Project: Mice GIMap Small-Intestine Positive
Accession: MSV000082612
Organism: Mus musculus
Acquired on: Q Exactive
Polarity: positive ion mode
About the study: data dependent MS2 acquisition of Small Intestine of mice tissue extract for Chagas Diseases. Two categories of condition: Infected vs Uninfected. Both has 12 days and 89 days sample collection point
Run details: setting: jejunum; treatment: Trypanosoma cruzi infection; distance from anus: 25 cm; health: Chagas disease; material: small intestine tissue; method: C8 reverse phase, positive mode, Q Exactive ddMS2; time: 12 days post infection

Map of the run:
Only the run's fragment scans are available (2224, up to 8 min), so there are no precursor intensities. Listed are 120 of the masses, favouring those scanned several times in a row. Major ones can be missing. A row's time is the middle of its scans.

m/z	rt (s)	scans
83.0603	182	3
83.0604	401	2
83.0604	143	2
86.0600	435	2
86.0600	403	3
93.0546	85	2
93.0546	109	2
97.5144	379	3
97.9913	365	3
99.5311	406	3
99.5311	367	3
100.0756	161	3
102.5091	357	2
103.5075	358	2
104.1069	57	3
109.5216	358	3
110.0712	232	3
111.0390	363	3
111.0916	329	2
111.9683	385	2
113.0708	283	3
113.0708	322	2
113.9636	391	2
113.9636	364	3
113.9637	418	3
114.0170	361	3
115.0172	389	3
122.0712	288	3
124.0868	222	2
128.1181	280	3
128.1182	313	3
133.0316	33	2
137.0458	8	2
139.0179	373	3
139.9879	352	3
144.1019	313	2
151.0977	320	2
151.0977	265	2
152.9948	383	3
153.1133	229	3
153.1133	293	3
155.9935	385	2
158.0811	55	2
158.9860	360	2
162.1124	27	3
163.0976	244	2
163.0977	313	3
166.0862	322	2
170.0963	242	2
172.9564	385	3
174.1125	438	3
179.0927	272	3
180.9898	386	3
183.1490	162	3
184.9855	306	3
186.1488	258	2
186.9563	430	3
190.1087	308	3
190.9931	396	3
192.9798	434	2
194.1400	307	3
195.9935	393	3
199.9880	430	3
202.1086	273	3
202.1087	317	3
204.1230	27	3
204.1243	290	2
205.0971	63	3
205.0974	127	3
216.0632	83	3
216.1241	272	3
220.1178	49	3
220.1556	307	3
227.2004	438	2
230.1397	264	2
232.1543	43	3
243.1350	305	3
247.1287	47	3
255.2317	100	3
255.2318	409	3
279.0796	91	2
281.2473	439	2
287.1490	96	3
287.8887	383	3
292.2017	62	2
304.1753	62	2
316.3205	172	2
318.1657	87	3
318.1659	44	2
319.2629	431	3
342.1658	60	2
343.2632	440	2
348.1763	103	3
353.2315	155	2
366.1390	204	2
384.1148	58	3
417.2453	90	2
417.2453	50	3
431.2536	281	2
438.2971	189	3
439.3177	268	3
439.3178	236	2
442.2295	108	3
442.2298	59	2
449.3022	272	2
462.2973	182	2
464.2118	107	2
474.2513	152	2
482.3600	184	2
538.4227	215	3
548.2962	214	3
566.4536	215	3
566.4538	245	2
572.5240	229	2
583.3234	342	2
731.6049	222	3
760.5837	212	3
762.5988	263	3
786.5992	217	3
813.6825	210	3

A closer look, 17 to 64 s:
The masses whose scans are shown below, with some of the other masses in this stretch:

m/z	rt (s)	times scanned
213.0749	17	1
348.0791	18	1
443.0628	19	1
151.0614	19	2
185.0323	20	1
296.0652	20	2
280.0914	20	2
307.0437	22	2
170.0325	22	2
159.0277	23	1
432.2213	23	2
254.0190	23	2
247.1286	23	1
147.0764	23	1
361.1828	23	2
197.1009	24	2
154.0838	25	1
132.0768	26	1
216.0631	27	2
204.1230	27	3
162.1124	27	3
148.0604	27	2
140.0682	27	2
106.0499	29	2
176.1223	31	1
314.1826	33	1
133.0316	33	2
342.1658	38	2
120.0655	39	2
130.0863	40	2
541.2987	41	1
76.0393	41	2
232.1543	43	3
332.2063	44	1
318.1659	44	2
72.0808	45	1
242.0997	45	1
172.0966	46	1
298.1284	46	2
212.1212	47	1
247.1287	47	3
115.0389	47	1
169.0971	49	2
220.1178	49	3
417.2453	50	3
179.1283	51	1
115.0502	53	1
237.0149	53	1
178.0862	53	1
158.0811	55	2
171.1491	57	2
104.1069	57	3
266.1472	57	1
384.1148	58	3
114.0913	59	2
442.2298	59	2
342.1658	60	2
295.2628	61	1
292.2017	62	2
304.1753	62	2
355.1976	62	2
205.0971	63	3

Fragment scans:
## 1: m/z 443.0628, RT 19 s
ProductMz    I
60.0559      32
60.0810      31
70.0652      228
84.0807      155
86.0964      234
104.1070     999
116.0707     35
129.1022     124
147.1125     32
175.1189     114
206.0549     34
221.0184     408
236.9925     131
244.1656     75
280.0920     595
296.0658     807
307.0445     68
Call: By mass alone: 129.1022 C6H13N2O+, 104.1070 C5H14NO+, 86.0964 C5H12N+, 84.0807 C5H10N+, 70.0652 C4H8N+.

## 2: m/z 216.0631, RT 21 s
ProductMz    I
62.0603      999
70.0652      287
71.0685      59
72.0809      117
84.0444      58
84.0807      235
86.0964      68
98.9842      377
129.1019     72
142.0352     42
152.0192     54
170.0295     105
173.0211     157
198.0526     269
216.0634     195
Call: C5H14NO6P, seen as [M+H]+; assigned to glycerol-3-phosphoethanolamine, NCCOP(=O)(O)OCC(O)CO. Confidence 0.92.
Fragment ions: 62.0603 = C2H8NO+ | 70.0652 = C4H8N+ | 72.0809 = C4H10N+ | 84.0444 = C4H6NO+ | 84.0807 = C5H10N+ | 86.0964 = C5H12N+ | 98.9842 = H4O4P+ | 173.0211 = C3H10O6P+ (loss of C2H5N) | 198.0526 = C5H13NO5P+ (loss of H2O) | 216.0634 = C5H15NO6P+ (precursor)
Structure candidates for C5H14NO6P [M+H]+, most likely first: 0.92 glycerol-3-phosphoethanolamine, NCCOP(=O)(O)OCC(O)CO | 0.08 other

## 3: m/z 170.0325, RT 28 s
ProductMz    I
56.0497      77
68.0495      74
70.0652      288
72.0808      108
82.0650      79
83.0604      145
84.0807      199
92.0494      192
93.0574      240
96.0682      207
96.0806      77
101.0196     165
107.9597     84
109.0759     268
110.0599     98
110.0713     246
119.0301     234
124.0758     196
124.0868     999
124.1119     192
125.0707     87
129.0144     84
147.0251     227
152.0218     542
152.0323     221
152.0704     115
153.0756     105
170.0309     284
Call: The ion is C4H9KN3O2+. This ion alone may not settle the call.

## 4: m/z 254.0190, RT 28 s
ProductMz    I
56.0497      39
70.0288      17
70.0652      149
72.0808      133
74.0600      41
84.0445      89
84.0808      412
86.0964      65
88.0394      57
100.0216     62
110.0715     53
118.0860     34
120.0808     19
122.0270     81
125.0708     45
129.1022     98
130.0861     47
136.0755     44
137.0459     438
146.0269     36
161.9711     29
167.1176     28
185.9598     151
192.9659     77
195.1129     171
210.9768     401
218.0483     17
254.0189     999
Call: Appears at about the same time as scan 2, and together they fit one molecule, C5H14NO6P, as [M+H]+ there and [M+K]+ here. So this ion is probably C5H14KNO6P+.
Fragment ions: 56.0497 = C3H6N+ | 70.0652 = C4H8N+ | 72.0808 = C4H10N+ | 74.0600 = C3H8NO+ | 84.0445 = C4H6NO+ | 84.0808 = C5H10N+ | 86.0964 = C5H12N+ | 88.0394 = C3H6NO2+ | 118.0860 = C5H12NO2+ | 161.9711 = C2H6KNO3P+ (loss of C3H8O3) | 192.9659 = C3H7KO5P+ (loss of C2H7NO) | 210.9768 = C3H9KO6P+ (loss of C2H5N) | 254.0189 = C5H14KNO6P+ (precursor)

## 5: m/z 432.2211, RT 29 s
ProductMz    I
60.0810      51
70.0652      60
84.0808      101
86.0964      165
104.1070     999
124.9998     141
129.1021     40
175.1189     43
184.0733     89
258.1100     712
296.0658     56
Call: By mass alone: 104.1070 C5H14NO+, 86.0964 C5H12N+, 84.0808 C5H10N+, 70.0652 C4H8N+, 60.0810 C3H10N+.

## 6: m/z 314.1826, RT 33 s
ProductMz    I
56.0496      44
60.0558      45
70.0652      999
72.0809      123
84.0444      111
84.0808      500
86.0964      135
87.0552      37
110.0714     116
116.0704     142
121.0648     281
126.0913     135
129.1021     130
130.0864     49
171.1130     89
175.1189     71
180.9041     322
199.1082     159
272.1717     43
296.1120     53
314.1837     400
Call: Likely formula C13H23N5O4 ([M+H]+, ion C13H24N5O4+). Confidence 0.77.
Fragment ions: 56.0496 = C3H6N+ | 70.0652 = C4H8N+ | 72.0809 = C4H10N+ | 84.0444 = C4H6NO+ | 84.0808 = C5H10N+ | 86.0964 = C5H12N+ | 110.0714 = C5H8N3+ | 116.0704 = C5H10NO2+ | 121.0648 = C8H9O+ | 126.0913 = C7H12NO+ | 129.1021 = C6H13N2O+ | 130.0864 = C6H12NO2+ | 171.1130 = C8H15N2O2+ | 175.1189 = C6H15N4O2+ | 199.1082 = C9H15N2O3+ | 272.1717 = C11H22N5O3+ (loss of C2H2O) | 314.1837 = C13H24N5O4+ (precursor)

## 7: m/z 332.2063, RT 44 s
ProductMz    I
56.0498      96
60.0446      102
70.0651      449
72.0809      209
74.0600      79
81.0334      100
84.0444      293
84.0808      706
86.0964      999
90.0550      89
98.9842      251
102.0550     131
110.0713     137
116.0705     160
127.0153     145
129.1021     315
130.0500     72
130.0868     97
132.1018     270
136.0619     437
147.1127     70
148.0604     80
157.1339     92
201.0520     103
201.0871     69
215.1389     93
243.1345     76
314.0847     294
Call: Likely formula C16H29NO6 ([M+H]+, ion C16H30NO6+). Confidence 0.78.
Fragment ions: 56.0498 = C3H6N+ | 60.0446 = C2H6NO+ | 70.0651 = C4H8N+ | 72.0809 = C4H10N+ | 74.0600 = C3H8NO+ | 81.0334 = C5H5O+ | 84.0444 = C4H6NO+ | 84.0808 = C5H10N+ | 86.0964 = C5H12N+ | 90.0550 = C3H8NO2+ | 102.0550 = C4H8NO2+ | 116.0705 = C5H10NO2+ | 130.0500 = C5H8NO3+ | 130.0868 = C6H12NO2+ | 132.1018 = C6H14NO2+ | 148.0604 = C5H10NO4+
Structure candidates for C16H29NO6 [M+H]+, most likely first: 0.16 3-hydroxyundecanoyl glutamic acid, CCCCCCCCC(O)CC(=O)NC(CCC(=O)O)C(=O)O (in silico) | 0.84 other

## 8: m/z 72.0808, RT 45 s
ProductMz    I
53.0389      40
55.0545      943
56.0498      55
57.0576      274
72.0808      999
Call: The ion is C4H10N+. Possibly formed in the source. Confidence 1.00.
Fragment ions: 55.0545 = C4H7+ (loss of NH3) | 56.0498 = C3H6N+ (loss of CH4) | 72.0808 = C4H10N+ (precursor)

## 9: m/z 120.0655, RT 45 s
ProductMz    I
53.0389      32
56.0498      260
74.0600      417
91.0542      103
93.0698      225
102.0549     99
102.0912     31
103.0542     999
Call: Likely formula C4H9NO3 ([M+H]+, ion C4H10NO3+).

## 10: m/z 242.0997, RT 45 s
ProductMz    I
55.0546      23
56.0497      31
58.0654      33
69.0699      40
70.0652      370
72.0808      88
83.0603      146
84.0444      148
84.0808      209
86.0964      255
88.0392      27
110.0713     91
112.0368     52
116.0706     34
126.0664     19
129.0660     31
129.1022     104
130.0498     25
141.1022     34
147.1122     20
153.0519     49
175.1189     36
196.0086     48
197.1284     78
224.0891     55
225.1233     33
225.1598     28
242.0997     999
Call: Tentatively pantothenic acid, CC(C)(CO)C(O)C(=O)NCCC(=O)O (C9H17NO5, [M+Na]+). Confidence 0.65.
Fragment ions: 55.0546 = C4H7+ | 56.0497 = C3H6N+ | 58.0654 = C3H8N+ | 69.0699 = C5H9+ | 70.0652 = C4H8N+ | 72.0808 = C4H10N+ | 84.0444 = C4H6NO+ | 84.0808 = C5H10N+ | 86.0964 = C5H12N+ | 88.0392 = C3H6NO2+ | 112.0368 = C3H7NNaO2+ | 116.0706 = C5H10NO2+ | 130.0498 = C5H8NO3+ | 153.0519 = C6H10NaO3+ (loss of C3H7NO2) | 224.0891 = C9H15NNaO4+ (loss of H2O) | 242.0997 = C9H17NNaO5+ (precursor)
Structure candidates for C9H17NO5 [M+Na]+, most likely first: 0.65 pantothenic acid, CC(C)(CO)C(O)C(=O)NCCC(=O)O | 0.35 other

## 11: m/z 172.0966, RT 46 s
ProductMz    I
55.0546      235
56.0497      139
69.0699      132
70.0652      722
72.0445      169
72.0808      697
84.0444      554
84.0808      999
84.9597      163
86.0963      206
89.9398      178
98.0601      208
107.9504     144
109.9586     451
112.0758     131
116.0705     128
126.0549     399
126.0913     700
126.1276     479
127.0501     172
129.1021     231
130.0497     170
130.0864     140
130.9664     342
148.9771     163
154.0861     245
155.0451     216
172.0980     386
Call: Likely formula C8H13NO3 ([M+H]+, ion C8H14NO3+). Confidence 0.81.
Fragment ions: 55.0546 = C4H7+ | 56.0497 = C3H6N+ | 69.0699 = C5H9+ | 70.0652 = C4H8N+ | 72.0445 = C3H6NO+ | 72.0808 = C4H10N+ | 84.0444 = C4H6NO+ (loss of C4H8O2) | 84.0808 = C5H10N+ (loss of C3H4O3) | 86.0963 = C5H12N+ (loss of C3H2O3) | 98.0601 = C5H8NO+ (loss of C3H6O2) | 112.0758 = C6H10NO+ (loss of C2H4O2) | 116.0705 = C5H10NO2+ (loss of C3H4O) | 126.0549 = C6H8NO2+ (loss of C2H6O) | 126.0913 = C7H12NO+ (loss of CH2O2) | 130.0497 = C5H8NO3+ (loss of C3H6) | 130.0864 = C6H12NO2+ (loss of C2H2O) | 154.0861 = C8H12NO2+ (loss of H2O) | 172.0980 = C8H14NO3+ (precursor)

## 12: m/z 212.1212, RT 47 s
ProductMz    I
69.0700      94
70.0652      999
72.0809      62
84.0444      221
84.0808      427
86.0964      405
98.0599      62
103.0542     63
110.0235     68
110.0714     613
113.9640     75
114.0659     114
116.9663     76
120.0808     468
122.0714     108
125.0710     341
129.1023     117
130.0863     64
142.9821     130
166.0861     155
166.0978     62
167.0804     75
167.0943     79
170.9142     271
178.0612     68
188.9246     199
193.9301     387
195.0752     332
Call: By mass alone: 122.0714 C6H8N3+, 120.0808 C8H10N+, 110.0714 C5H8N3+, 86.0964 C5H12N+, 84.0808 C5H10N+, 72.0809 C4H10N+, 70.0652 C4H8N+, 69.0700 C5H9+. Candidate ion formulas, none certain: C10H18N3S+, score 0.14.

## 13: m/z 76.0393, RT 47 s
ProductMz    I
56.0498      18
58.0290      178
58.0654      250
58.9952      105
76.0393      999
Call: The ion is C2H6NO2+. Possibly formed in the source.

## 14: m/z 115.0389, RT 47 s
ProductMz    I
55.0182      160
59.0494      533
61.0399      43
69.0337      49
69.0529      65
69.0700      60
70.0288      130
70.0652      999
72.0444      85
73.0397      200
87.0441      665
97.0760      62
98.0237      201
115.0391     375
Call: Neutral losses: CO to 87.0441, C2H4O2 to 55.0182. By mass alone: 87.0441 C4H7O2+, 73.0397 C2H5N2O+, 70.0288 C3H4NO+, 59.0494 C3H7O+, 55.0182 C3H3O+.

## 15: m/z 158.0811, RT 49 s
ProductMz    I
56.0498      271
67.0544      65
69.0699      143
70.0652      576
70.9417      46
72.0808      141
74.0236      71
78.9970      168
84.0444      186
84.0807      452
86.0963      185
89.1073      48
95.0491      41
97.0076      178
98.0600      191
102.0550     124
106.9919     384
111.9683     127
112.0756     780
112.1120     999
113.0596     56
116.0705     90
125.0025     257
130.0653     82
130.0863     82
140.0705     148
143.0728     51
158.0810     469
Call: The ion is C7H12NO3+. Confidence 1.00.
Fragment ions: 56.0498 = C3H6N+ | 67.0544 = C5H7+ (loss of C2H5NO3) | 69.0699 = C5H9+ (loss of C2H3NO3) | 70.0652 = C4H8N+ (loss of C3H4O3) | 72.0808 = C4H10N+ (loss of C3H2O3) | 74.0236 = C2H4NO2+ (loss of C5H8O) | 84.0444 = C4H6NO+ (loss of C3H6O2) | 84.0807 = C5H10N+ (loss of C2H2O3) | 86.0963 = C5H12N+ (loss of C2O3) | 95.0491 = C6H7O+ (loss of CH5NO2) | 98.0600 = C5H8NO+ (loss of C2H4O2) | 102.0550 = C4H8NO2+ (loss of C3H4O) | 112.0756 = C6H10NO+ (loss of CH2O2) | 113.0596 = C6H9O2+ (loss of CH3NO) | 116.0705 = C5H10NO2+ (loss of C2H2O) | 130.0863 = C6H12NO2+ (loss of CO) | 140.0705 = C7H10NO2+ (loss of H2O) | 158.0810 = C7H12NO3+ (precursor)

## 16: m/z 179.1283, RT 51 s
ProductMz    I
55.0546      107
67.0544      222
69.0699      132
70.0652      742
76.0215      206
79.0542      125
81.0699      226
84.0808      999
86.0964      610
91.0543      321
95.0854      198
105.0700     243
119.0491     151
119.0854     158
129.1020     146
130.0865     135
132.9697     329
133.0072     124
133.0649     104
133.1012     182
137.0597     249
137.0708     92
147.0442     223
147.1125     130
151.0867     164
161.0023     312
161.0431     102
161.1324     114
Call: By mass alone: 86.0964 C5H12N+, 84.0808 C5H10N+, 70.0652 C4H8N+. Candidate ion formulas, none certain: C9H15N4+, score 0.11.

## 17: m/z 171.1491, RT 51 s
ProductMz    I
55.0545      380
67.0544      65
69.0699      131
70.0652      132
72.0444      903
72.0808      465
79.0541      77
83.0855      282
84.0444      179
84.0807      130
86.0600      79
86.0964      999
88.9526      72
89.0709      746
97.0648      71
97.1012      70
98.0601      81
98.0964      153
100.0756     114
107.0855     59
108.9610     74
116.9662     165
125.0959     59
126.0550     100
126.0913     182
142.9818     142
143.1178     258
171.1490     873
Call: Likely formula C9H18N2O ([M+H]+, ion C9H19N2O+). Confidence 0.89.
Fragment ions: 55.0545 = C4H7+ | 67.0544 = C5H7+ | 69.0699 = C5H9+ | 70.0652 = C4H8N+ | 72.0444 = C3H6NO+ (loss of C6H13N) | 72.0808 = C4H10N+ (loss of C5H9NO) | 79.0541 = C6H7+ | 83.0855 = C6H11+ (loss of C3H8N2O) | 84.0444 = C4H6NO+ (loss of C5H13N) | 84.0807 = C5H10N+ (loss of C4H9NO) | 86.0600 = C4H8NO+ (loss of C5H11N) | 86.0964 = C5H12N+ (loss of C4H7NO) | 89.0709 = C3H9N2O+ (loss of C6H10) | 97.0648 = C6H9O+ (loss of C3H10N2) | 97.1012 = C7H13+ (loss of C2H6N2O) | 98.0601 = C5H8NO+ (loss of C4H11N) | 98.0964 = C6H12N+ (loss of C3H7NO) | 100.0756 = C5H10NO+ (loss of C4H9N) | 107.0855 = C8H11+ | 125.0959 = C8H13O+ (loss of CH6N2) | 126.0913 = C7H12NO+ (loss of C2H7N) | 143.1178 = C7H15N2O+ (loss of C2H4) | 171.1490 = C9H19N2O+ (precursor)
Structure candidates for C9H18N2O [M+H]+, most likely first: 0.15 3-Cyclohexyl-1,1-dimethylurea, CN(C)C(=O)NC1CCCCC1 | 0.04 [(E)-hex-2-enyl] N,N-dimethylcarbamimidate, CCCC=CCOC(=N)N(C)C | 0.81 other

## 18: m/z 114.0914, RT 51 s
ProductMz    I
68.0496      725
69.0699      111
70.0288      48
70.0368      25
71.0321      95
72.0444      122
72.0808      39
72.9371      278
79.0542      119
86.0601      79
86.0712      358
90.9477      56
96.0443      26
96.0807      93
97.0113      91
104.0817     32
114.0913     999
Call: Likely formula C6H11NO ([M+H]+, ion C6H12NO+). Confidence 0.75.
Fragment ions: 68.0496 = C4H6N+ (loss of C2H6O) | 69.0699 = C5H9+ (loss of CH3NO) | 70.0288 = C3H4NO+ (loss of C3H8) | 72.0444 = C3H6NO+ (loss of C3H6) | 72.0808 = C4H10N+ (loss of C2H2O) | 79.0542 = C6H7+ (loss of H2O + NH3) | 86.0601 = C4H8NO+ (loss of C2H4) | 96.0807 = C6H10N+ (loss of H2O) | 114.0913 = C6H12NO+ (precursor)
Structure candidates, most likely first: 0.49 Caprolactam, OC1=NCCCCC1 as [M+H]+ | 0.04 Aminocaproic acid, NCCCCCC(=O)O as [M+H-H2O]+ | 0.47 other

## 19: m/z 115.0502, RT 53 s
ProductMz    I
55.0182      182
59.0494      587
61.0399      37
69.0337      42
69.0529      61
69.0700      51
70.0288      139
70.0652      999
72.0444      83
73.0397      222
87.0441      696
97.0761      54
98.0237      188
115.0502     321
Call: Likely formula C4H6N2O2 ([M+H]+, ion C4H7N2O2+).

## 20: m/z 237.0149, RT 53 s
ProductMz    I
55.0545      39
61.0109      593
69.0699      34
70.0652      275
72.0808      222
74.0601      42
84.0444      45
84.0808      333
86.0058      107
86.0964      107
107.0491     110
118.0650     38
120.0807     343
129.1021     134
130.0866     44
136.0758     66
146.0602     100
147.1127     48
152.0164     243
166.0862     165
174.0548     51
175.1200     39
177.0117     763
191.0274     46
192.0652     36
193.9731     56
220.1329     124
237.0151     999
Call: Tentatively 2-(4,5-dihydro-1,3-thiazol-2-yl)-1,3-benzothiazol-6-ol, Oc1ccc2nc(C3=NCCS3)sc2c1 (C10H8N2OS2, [M+H]+). Confidence 0.53.
Fragment ions: 61.0109 = C2H5S+ | 84.0444 = C4H6NO+ | 86.0058 = C3H4NS+ | 107.0491 = C7H7O+ | 118.0650 = C8H8N+ | 146.0602 = C9H8NO+ (loss of CHNS2) | 152.0164 = C7H6NOS+ (loss of C3H3NS) | 177.0117 = C8H5N2OS+ (loss of C2H4S) | 191.0274 = C9H7N2OS+ (loss of CH2S) | 237.0151 = C10H9N2OS2+ (precursor)
Structure candidates for C10H8N2OS2 [M+H]+, most likely first: 0.53 2-(4,5-dihydro-1,3-thiazol-2-yl)-1,3-benzothiazol-6-ol, Oc1ccc2nc(C3=NCCS3)sc2c1 | 0.07 2-(4,5-dihydro-1,3-thiazol-2-yl)-1,2-benzothiazol-3-one, O=c1c2ccccc2sn1C1=NCCS1 | 0.03 2-(4,5-dihydro-1,3-thiazol-2-yl)-1,3-benzothiazol-4-ol, Oc1cccc2sc(C3=NCCS3)nc12 | 0.37 other

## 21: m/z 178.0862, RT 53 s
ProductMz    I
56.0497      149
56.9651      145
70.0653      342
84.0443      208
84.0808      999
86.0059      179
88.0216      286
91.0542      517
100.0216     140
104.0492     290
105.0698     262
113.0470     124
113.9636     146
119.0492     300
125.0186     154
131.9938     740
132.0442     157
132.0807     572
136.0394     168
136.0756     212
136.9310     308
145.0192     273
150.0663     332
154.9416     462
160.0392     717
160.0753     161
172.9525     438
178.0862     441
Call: Ion formula probably C10H12NO2+.

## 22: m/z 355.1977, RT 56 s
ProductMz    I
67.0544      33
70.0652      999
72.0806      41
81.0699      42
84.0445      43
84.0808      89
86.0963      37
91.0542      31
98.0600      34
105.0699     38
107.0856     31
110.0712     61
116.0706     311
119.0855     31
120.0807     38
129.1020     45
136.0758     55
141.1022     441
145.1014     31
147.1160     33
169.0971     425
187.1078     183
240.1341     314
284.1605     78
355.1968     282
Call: [M+H]+ of C16H26N4O5; probably CC(N)C(=O)N1CCCC1C(=O)NC(C)C(=O)N1CCCC1C(=O)O or a near isomer. Confidence 0.76.
Fragment ions: 70.0652 = C4H8N+ | 72.0806 = C4H10N+ | 81.0699 = C6H9+ | 84.0445 = C4H6NO+ | 84.0808 = C5H10N+ | 110.0712 = C5H8N3+ | 116.0706 = C5H10NO2+ | 129.1020 = C6H13N2O+ | 136.0758 = C8H10NO+ | 141.1022 = C7H13N2O+ | 169.0971 = C8H13N2O2+ | 187.1078 = C8H15N2O3+ | 240.1341 = C11H18N3O3+ | 284.1605 = C13H22N3O4+ (loss of C3H5NO) | 355.1968 = C16H27N4O5+ (precursor)

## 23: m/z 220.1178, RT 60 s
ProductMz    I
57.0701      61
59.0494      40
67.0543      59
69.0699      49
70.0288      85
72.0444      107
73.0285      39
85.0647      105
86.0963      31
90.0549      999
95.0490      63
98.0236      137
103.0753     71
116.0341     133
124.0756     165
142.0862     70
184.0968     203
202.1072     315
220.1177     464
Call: This mass peaks at the same time as that of scan 10, and the two masses fit one molecule, C9H17NO5, as [M+Na]+ there and [M+H]+ here. [M+H]+ of pantothenic acid (C9H17NO5); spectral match. CC(C)(CO)C(O)C(=O)NCCC(=O)O Regioisomers cannot be ruled out by MS2.
Fragment ions: 57.0701 = C4H9+ | 59.0494 = C3H7O+ | 67.0543 = C5H7+ | 69.0699 = C5H9+ | 70.0288 = C3H4NO+ | 72.0444 = C3H6NO+ | 73.0285 = C3H5O2+ | 85.0647 = C5H9O+ | 86.0963 = C5H12N+ | 90.0549 = C3H8NO2+ | 95.0490 = C6H7O+ | 98.0236 = C4H4NO2+ | 103.0753 = C5H11O2+ | 116.0341 = C4H6NO3+ | 124.0756 = C7H10NO+ | 142.0862 = C7H12NO2+ (loss of C2H6O3) | 184.0968 = C9H14NO3+ (loss of 2 H2O) | 202.1072 = C9H16NO4+ (loss of H2O) | 220.1177 = C9H18NO5+ (precursor)

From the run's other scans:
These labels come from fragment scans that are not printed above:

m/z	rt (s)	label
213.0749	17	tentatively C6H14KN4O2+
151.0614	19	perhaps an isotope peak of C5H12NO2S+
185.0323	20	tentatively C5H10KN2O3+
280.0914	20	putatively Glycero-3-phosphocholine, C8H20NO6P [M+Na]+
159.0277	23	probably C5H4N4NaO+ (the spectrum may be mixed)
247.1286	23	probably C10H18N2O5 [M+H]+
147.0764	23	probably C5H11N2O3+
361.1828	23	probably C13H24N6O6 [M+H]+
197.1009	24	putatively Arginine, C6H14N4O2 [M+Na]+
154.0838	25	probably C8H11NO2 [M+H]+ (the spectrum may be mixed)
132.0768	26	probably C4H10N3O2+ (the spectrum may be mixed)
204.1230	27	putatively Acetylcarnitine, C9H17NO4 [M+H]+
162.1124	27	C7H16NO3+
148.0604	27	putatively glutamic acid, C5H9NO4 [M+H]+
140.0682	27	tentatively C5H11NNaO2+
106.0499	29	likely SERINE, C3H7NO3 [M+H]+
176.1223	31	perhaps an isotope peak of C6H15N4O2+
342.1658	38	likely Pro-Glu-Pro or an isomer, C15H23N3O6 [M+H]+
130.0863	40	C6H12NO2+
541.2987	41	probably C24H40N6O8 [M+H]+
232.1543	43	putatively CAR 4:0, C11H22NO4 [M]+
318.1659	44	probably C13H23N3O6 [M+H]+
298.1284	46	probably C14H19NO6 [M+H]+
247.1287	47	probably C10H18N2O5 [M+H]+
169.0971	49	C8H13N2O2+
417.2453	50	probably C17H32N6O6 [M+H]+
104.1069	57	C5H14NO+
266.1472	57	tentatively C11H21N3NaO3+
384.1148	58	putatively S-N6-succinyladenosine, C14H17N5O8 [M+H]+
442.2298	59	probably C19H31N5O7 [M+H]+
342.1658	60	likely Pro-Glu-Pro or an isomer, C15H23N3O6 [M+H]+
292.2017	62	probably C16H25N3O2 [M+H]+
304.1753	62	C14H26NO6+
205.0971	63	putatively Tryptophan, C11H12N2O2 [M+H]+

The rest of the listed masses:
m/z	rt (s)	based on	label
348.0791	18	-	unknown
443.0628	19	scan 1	unknown
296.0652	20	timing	probably [M+K]+ of the molecule that gives 280.0914 (putatively Glycero-3-phosphocholine)
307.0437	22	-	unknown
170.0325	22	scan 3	probably C4H9KN3O2+
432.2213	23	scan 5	unknown
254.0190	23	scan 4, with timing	probably [M+K]+ of the molecule that gives 216.0631 (glycerol-3-phosphoethanolamine)
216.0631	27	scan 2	glycerol-3-phosphoethanolamine, C5H14NO6P [M+H]+
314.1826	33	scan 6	probably C13H23N5O4 [M+H]+
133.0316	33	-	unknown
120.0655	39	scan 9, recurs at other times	probably C4H9NO3 [M+H]+ (perhaps background, or a peak's tail)
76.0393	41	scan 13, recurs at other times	probably C2H6NO2+ (perhaps background, or a peak's tail)
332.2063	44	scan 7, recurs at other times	probably C16H29NO6 [M+H]+ (perhaps background, or a peak's tail)
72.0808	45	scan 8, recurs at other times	C4H10N+ (perhaps background, or a peak's tail)
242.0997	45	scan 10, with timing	probably [M+Na]+ of the molecule that gives 220.1178 (putatively pantothenic acid)
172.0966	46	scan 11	probably C8H13NO3 [M+H]+
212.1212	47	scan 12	unknown
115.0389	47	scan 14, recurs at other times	unknown (perhaps background, or a peak's tail)
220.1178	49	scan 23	putatively pantothenic acid, C9H17NO5 [M+H]+
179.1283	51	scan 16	unknown
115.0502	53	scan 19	probably C4H6N2O2 [M+H]+
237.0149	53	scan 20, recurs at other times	tentatively 2-(4,5-dihydro-1,3-thiazol-2-yl)-1,3-benzothiazol-6-ol, C10H8N2OS2 [M+H]+ (perhaps background, or a peak's tail)
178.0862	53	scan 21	tentatively C10H12NO2+
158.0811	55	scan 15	C7H12NO3+
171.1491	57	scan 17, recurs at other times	probably C9H18N2O [M+H]+ (perhaps background, or a peak's tail)
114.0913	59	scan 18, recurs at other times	probably C6H11NO [M+H]+ (perhaps background, or a peak's tail)
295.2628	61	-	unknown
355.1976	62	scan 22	likely CC(N)C(=O)N1CCCC1C(=O)NC(C)C(=O)N1CCCC1C(=O)O or an isomer, C16H26N4O5 [M+H]+

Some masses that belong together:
- At 20 s, 2 masses probably come from one molecule, putatively Glycero-3-phosphocholine (C8H20NO6P): 280.0914 [M+Na]+ and 296.0652 [M+K]+.
- At 27 s, 2 masses probably come from one molecule, glycerol-3-phosphoethanolamine (C5H14NO6P): 216.0631 [M+H]+ and 254.0190 [M+K]+.
- At 49 s, 2 masses probably come from one molecule, putatively pantothenic acid (C9H17NO5): 220.1178 [M+H]+ and 242.0997 [M+Na]+.